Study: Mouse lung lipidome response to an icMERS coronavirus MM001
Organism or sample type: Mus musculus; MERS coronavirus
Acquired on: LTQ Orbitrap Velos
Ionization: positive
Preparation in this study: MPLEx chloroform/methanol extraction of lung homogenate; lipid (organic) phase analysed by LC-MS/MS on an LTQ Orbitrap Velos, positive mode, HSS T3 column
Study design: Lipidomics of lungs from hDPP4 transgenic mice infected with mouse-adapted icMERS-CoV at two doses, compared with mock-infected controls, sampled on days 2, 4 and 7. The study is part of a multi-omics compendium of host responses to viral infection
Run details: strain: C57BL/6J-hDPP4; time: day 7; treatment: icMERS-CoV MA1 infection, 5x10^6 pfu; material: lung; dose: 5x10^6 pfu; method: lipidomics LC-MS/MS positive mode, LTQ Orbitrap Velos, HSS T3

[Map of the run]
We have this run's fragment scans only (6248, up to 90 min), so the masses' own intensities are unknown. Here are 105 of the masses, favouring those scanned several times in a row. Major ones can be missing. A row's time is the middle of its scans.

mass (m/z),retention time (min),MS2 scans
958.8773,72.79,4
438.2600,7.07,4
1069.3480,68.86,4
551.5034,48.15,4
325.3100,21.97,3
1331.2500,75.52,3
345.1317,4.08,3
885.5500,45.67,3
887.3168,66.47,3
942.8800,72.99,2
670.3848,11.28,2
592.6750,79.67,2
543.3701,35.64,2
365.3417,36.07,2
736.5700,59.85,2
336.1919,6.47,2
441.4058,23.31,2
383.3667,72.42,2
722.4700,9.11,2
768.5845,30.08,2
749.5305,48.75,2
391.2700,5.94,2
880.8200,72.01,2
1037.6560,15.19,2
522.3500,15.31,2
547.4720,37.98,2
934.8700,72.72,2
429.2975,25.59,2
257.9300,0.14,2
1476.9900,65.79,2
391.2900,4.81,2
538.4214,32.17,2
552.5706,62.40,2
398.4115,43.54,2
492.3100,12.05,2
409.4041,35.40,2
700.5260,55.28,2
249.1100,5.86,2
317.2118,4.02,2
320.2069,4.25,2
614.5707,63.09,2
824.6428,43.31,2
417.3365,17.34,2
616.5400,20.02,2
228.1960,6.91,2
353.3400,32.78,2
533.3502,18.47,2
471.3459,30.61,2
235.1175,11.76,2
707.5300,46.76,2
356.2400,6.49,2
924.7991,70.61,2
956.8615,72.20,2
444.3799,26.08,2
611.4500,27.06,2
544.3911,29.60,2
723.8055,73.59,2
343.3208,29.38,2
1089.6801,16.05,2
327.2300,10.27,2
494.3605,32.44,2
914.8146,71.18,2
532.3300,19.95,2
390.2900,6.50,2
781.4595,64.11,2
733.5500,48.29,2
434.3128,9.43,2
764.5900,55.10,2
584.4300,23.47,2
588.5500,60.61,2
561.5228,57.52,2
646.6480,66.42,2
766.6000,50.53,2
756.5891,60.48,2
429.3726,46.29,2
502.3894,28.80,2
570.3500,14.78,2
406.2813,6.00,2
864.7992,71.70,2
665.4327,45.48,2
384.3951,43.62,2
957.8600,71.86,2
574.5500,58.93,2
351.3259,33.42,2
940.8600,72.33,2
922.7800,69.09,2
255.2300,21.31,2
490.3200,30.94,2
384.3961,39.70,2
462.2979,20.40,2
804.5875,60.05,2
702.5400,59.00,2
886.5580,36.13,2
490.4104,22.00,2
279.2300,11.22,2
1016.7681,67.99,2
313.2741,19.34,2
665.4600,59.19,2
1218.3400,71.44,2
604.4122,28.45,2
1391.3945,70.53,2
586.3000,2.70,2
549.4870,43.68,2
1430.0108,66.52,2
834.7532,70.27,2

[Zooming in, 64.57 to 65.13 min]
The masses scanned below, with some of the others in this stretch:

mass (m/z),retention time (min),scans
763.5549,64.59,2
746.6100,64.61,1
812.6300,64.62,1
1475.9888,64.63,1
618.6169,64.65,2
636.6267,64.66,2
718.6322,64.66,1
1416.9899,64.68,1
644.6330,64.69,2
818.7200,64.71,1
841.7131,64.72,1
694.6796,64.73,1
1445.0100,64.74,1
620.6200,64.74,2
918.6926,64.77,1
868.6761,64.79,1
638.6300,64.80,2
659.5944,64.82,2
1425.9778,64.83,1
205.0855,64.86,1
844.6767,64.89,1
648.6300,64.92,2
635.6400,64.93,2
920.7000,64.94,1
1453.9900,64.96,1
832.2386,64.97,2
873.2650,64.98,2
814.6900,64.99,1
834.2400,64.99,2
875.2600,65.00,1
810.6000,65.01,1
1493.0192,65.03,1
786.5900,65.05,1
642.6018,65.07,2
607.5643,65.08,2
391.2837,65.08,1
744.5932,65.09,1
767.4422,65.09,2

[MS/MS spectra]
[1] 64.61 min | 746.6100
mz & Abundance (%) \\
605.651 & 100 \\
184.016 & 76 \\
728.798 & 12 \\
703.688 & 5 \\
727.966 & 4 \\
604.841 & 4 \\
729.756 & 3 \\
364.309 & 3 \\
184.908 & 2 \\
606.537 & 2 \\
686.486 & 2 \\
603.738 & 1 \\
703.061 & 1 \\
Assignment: Candidate ion formulas, none certain: C42H85NO7P+ 0.09.

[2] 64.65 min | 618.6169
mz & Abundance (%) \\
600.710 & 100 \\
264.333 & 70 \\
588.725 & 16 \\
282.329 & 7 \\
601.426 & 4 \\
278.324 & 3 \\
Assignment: Ion formula C41H80NO2+; adduct and structure open. A better scan would help confirm this. Much of the strong signal is not assigned to this ion.

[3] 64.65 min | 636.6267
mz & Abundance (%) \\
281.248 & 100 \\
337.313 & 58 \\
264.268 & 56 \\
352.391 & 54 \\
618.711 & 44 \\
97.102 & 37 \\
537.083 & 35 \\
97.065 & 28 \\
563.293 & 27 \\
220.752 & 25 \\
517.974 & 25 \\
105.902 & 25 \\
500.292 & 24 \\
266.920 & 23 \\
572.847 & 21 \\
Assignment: Tentative composition C41H82NO3+.

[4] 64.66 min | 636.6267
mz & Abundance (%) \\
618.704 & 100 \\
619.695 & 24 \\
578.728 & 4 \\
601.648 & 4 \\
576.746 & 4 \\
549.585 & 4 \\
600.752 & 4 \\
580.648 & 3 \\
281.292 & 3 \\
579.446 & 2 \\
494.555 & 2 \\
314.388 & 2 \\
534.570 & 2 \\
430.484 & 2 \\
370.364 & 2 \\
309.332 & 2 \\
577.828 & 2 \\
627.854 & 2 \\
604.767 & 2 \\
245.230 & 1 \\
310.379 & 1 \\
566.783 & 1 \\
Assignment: Tentative composition C41H82NO3+. A better scan would help confirm this.

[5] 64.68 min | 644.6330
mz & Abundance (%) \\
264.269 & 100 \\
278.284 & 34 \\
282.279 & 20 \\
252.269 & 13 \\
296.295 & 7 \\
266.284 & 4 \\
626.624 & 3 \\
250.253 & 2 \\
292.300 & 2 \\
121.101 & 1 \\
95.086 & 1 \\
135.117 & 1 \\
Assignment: Cer 43:2;O2, C43H83NO3, [M+H-H2O]+; ceramide by its class-specific fragments.
Annotated peaks:
  m/z 252.269 C17H34N+
  m/z 264.269 C18H34N+
  m/z 266.284 C18H36N+
  m/z 278.284 C19H36N+
  m/z 282.279 C18H36NO+
  m/z 296.295 C19H38NO+

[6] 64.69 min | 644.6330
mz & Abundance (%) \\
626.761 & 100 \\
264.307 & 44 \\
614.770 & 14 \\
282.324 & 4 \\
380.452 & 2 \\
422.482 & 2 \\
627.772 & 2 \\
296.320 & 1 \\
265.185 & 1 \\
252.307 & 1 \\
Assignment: Ion formula C43H82NO2+; adduct and structure open. A better scan would help confirm this. Much of the strong signal is not assigned to this ion.

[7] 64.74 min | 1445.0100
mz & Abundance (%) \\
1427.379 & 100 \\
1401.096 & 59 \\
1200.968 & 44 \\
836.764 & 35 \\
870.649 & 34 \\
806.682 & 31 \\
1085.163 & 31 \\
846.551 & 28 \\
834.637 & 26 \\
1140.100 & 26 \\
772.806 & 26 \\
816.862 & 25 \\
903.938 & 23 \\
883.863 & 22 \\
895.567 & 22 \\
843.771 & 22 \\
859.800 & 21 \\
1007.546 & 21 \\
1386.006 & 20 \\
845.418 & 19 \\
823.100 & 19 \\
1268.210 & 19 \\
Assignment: Tentative composition C79H146NO17P2+. What was isolated is the M+2 isotope of that ion.

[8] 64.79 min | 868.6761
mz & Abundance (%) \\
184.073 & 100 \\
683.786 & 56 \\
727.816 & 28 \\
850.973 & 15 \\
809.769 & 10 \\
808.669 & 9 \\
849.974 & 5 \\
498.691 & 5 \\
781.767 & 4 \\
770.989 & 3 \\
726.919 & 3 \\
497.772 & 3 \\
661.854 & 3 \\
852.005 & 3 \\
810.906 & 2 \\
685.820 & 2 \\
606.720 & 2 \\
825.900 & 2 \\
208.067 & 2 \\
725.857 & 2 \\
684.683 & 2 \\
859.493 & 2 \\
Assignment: Fragments are those of a phosphatidylcholine. Mass fits PC 42:3, C50H94NO8P, as [M+H]+. Sum composition; the individual chains are not resolved.
Annotated peaks:
  m/z 184.073 C5H15NO4P+

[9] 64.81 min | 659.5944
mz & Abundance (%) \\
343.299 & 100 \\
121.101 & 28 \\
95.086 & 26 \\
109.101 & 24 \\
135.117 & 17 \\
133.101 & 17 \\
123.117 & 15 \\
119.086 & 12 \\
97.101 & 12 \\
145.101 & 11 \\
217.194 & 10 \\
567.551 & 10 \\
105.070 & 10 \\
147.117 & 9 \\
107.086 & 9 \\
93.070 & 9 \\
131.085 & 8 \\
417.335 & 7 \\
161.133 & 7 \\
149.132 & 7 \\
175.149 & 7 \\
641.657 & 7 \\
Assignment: Ion formula C43H79O4+; adduct and structure open. Likely class: Glycerolipids.
Annotated peaks:
  m/z 93.070 C7H9+
  m/z 95.086 C7H11+
  m/z 97.101 C7H13+
  m/z 105.070 C8H9+
  m/z 107.086 C8H11+
  m/z 109.101 C8H13+
  m/z 119.086 C9H11+
  m/z 121.101 C9H13+
  m/z 123.117 C9H15+
  m/z 131.085 C10H11+
  m/z 133.101 C10H13+
  m/z 135.117 C10H15+
  m/z 145.101 C11H13+
  m/z 147.117 C11H15+
  m/z 149.132 C11H17+
  m/z 161.133 C12H17+
  m/z 175.149 C13H19+
  m/z 217.194 C16H25+
  m/z 343.299 C24H39O+
  m/z 417.335 C27H45O3+
  m/z 567.551 C40H71O+

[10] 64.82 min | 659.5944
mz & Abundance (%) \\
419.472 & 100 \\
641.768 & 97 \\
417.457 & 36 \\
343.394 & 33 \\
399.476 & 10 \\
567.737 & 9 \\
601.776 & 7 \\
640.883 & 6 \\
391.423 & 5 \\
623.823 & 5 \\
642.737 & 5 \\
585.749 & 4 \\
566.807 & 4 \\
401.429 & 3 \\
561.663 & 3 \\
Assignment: Ion formula C43H79O4+; adduct and structure open. A better scan would help confirm this.

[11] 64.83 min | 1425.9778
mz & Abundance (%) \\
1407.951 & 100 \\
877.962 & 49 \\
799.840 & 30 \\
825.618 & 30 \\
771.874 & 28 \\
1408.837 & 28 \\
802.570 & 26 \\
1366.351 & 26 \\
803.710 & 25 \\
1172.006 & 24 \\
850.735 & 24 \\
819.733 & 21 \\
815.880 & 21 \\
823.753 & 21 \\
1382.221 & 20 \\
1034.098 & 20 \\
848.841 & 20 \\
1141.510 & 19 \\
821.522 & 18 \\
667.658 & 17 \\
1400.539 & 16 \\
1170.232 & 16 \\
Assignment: Tentative composition C79H143O17P2+. This ion alone may not settle the call. Much of the strong signal is not assigned to this ion.

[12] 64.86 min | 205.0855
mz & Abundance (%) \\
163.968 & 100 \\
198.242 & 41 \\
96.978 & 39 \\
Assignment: Tentative composition C12H13O3+.

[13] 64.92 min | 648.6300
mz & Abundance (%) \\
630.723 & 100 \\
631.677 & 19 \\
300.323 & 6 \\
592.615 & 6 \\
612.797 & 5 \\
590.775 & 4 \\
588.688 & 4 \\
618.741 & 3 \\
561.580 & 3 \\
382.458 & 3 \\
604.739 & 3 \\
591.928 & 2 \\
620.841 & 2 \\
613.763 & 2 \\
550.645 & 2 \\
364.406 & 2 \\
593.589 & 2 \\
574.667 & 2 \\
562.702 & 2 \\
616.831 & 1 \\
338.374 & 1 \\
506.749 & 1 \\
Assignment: Ion formula C42H82NO3+; adduct and structure open. A better scan would help confirm this.

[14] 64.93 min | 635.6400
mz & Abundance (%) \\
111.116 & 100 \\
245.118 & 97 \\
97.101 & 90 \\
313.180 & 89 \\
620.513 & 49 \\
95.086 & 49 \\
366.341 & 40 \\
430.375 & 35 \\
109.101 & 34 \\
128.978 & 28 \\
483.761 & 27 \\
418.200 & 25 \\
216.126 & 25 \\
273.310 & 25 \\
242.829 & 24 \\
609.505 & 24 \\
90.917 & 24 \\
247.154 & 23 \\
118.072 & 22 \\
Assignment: Small ions: 111.116 C8H15+, 97.101 C7H13+, 95.086 C7H11+.

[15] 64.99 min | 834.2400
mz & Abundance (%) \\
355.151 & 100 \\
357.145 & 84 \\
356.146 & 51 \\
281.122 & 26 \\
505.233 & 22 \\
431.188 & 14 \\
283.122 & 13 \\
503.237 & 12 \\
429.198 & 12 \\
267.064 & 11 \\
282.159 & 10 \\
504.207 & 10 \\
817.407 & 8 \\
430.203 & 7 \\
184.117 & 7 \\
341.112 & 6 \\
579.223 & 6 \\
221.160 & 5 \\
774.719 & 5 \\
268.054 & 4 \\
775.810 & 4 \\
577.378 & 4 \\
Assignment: Likely siloxane background ion. A better scan would help confirm this.

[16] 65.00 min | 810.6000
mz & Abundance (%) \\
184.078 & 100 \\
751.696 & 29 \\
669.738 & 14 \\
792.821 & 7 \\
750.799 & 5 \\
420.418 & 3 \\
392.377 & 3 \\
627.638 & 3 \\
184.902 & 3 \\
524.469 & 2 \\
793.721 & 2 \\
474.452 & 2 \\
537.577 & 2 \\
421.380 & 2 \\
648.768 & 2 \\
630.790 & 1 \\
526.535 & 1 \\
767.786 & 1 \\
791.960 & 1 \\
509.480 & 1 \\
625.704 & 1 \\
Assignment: Ion formula C46H85NO8P+; adduct and structure open. Much of the strong signal is not assigned to this ion.

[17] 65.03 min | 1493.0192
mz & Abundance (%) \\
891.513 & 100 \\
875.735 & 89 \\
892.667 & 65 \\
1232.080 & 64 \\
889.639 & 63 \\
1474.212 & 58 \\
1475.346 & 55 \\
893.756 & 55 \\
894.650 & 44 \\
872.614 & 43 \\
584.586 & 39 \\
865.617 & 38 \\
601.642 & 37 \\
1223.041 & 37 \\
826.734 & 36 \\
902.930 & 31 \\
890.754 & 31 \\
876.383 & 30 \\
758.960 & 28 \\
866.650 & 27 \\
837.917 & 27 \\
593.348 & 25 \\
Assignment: Tentative composition C83H148NO17P2+. Much of the strong signal is not assigned to this ion.

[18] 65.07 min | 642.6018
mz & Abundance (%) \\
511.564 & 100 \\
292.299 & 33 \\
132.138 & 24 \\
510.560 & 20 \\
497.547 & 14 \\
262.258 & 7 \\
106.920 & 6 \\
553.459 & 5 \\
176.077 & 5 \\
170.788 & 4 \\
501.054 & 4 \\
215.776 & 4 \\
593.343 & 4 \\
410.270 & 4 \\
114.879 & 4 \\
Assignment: Tentative composition C39H80NO5+.

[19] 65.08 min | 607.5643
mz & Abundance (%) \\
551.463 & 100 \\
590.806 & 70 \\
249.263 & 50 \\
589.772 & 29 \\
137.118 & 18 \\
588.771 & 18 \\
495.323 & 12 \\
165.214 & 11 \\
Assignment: Ion formula C39H75O4+; adduct and structure open. A better scan would help confirm this.

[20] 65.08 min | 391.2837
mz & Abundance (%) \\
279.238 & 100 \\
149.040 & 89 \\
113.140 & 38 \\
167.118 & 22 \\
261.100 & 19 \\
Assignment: Tentative composition C24H39O4+. Much of the strong signal is not assigned to this ion.

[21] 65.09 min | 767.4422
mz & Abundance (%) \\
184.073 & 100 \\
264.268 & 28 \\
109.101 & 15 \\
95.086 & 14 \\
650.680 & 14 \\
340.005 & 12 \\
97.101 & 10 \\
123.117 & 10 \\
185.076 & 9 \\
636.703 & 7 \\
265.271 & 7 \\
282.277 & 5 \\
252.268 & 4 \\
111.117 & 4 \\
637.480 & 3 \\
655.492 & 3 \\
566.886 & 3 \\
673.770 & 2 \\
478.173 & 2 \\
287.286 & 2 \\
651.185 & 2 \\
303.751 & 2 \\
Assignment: Small ions: 123.117 C9H15+, 109.101 C8H13+, 97.101 C7H13+, 95.086 C7H11+.

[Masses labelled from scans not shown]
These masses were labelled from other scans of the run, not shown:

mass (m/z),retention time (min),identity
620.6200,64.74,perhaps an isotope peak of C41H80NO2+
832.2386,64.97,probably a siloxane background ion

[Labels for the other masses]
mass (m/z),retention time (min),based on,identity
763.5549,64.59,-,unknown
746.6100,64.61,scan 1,unknown
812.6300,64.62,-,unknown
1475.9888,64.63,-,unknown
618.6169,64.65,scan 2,probably C41H80NO2+ (the spectrum may be mixed)
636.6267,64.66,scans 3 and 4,tentatively C41H82NO3+
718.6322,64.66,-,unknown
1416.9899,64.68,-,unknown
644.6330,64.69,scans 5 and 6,"Cer 43:2;O2, C43H83NO3 [M+H-H2O]+"
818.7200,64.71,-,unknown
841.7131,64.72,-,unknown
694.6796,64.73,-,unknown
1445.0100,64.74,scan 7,perhaps an isotope peak of C79H146NO17P2+
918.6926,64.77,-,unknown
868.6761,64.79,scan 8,"PC 42:3, C50H94NO8P [M+H]+"
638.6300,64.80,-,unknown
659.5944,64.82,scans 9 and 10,C43H79O4+
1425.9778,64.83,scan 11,tentatively C79H143O17P2+ (the spectrum may be mixed)
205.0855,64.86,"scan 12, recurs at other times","tentatively C12H13O3+ (perhaps background, or a peak's tail)"
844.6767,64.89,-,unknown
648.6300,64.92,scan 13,probably C42H82NO3+
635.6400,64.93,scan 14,unknown
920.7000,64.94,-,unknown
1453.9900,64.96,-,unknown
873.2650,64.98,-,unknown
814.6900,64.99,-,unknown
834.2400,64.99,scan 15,probably a siloxane background ion
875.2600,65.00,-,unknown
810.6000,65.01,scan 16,probably C46H85NO8P+ (the spectrum may be mixed)
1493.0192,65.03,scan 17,tentatively C83H148NO17P2+ (the spectrum may be mixed)
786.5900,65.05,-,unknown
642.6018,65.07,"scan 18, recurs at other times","tentatively C39H80NO5+ (perhaps background, or a peak's tail)"
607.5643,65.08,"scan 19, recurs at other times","probably C39H75O4+ (perhaps background, or a peak's tail)"
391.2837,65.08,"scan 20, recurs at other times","tentatively C24H39O4+ (the spectrum may be mixed) (perhaps background, or a peak's tail)"
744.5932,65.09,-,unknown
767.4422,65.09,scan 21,unknown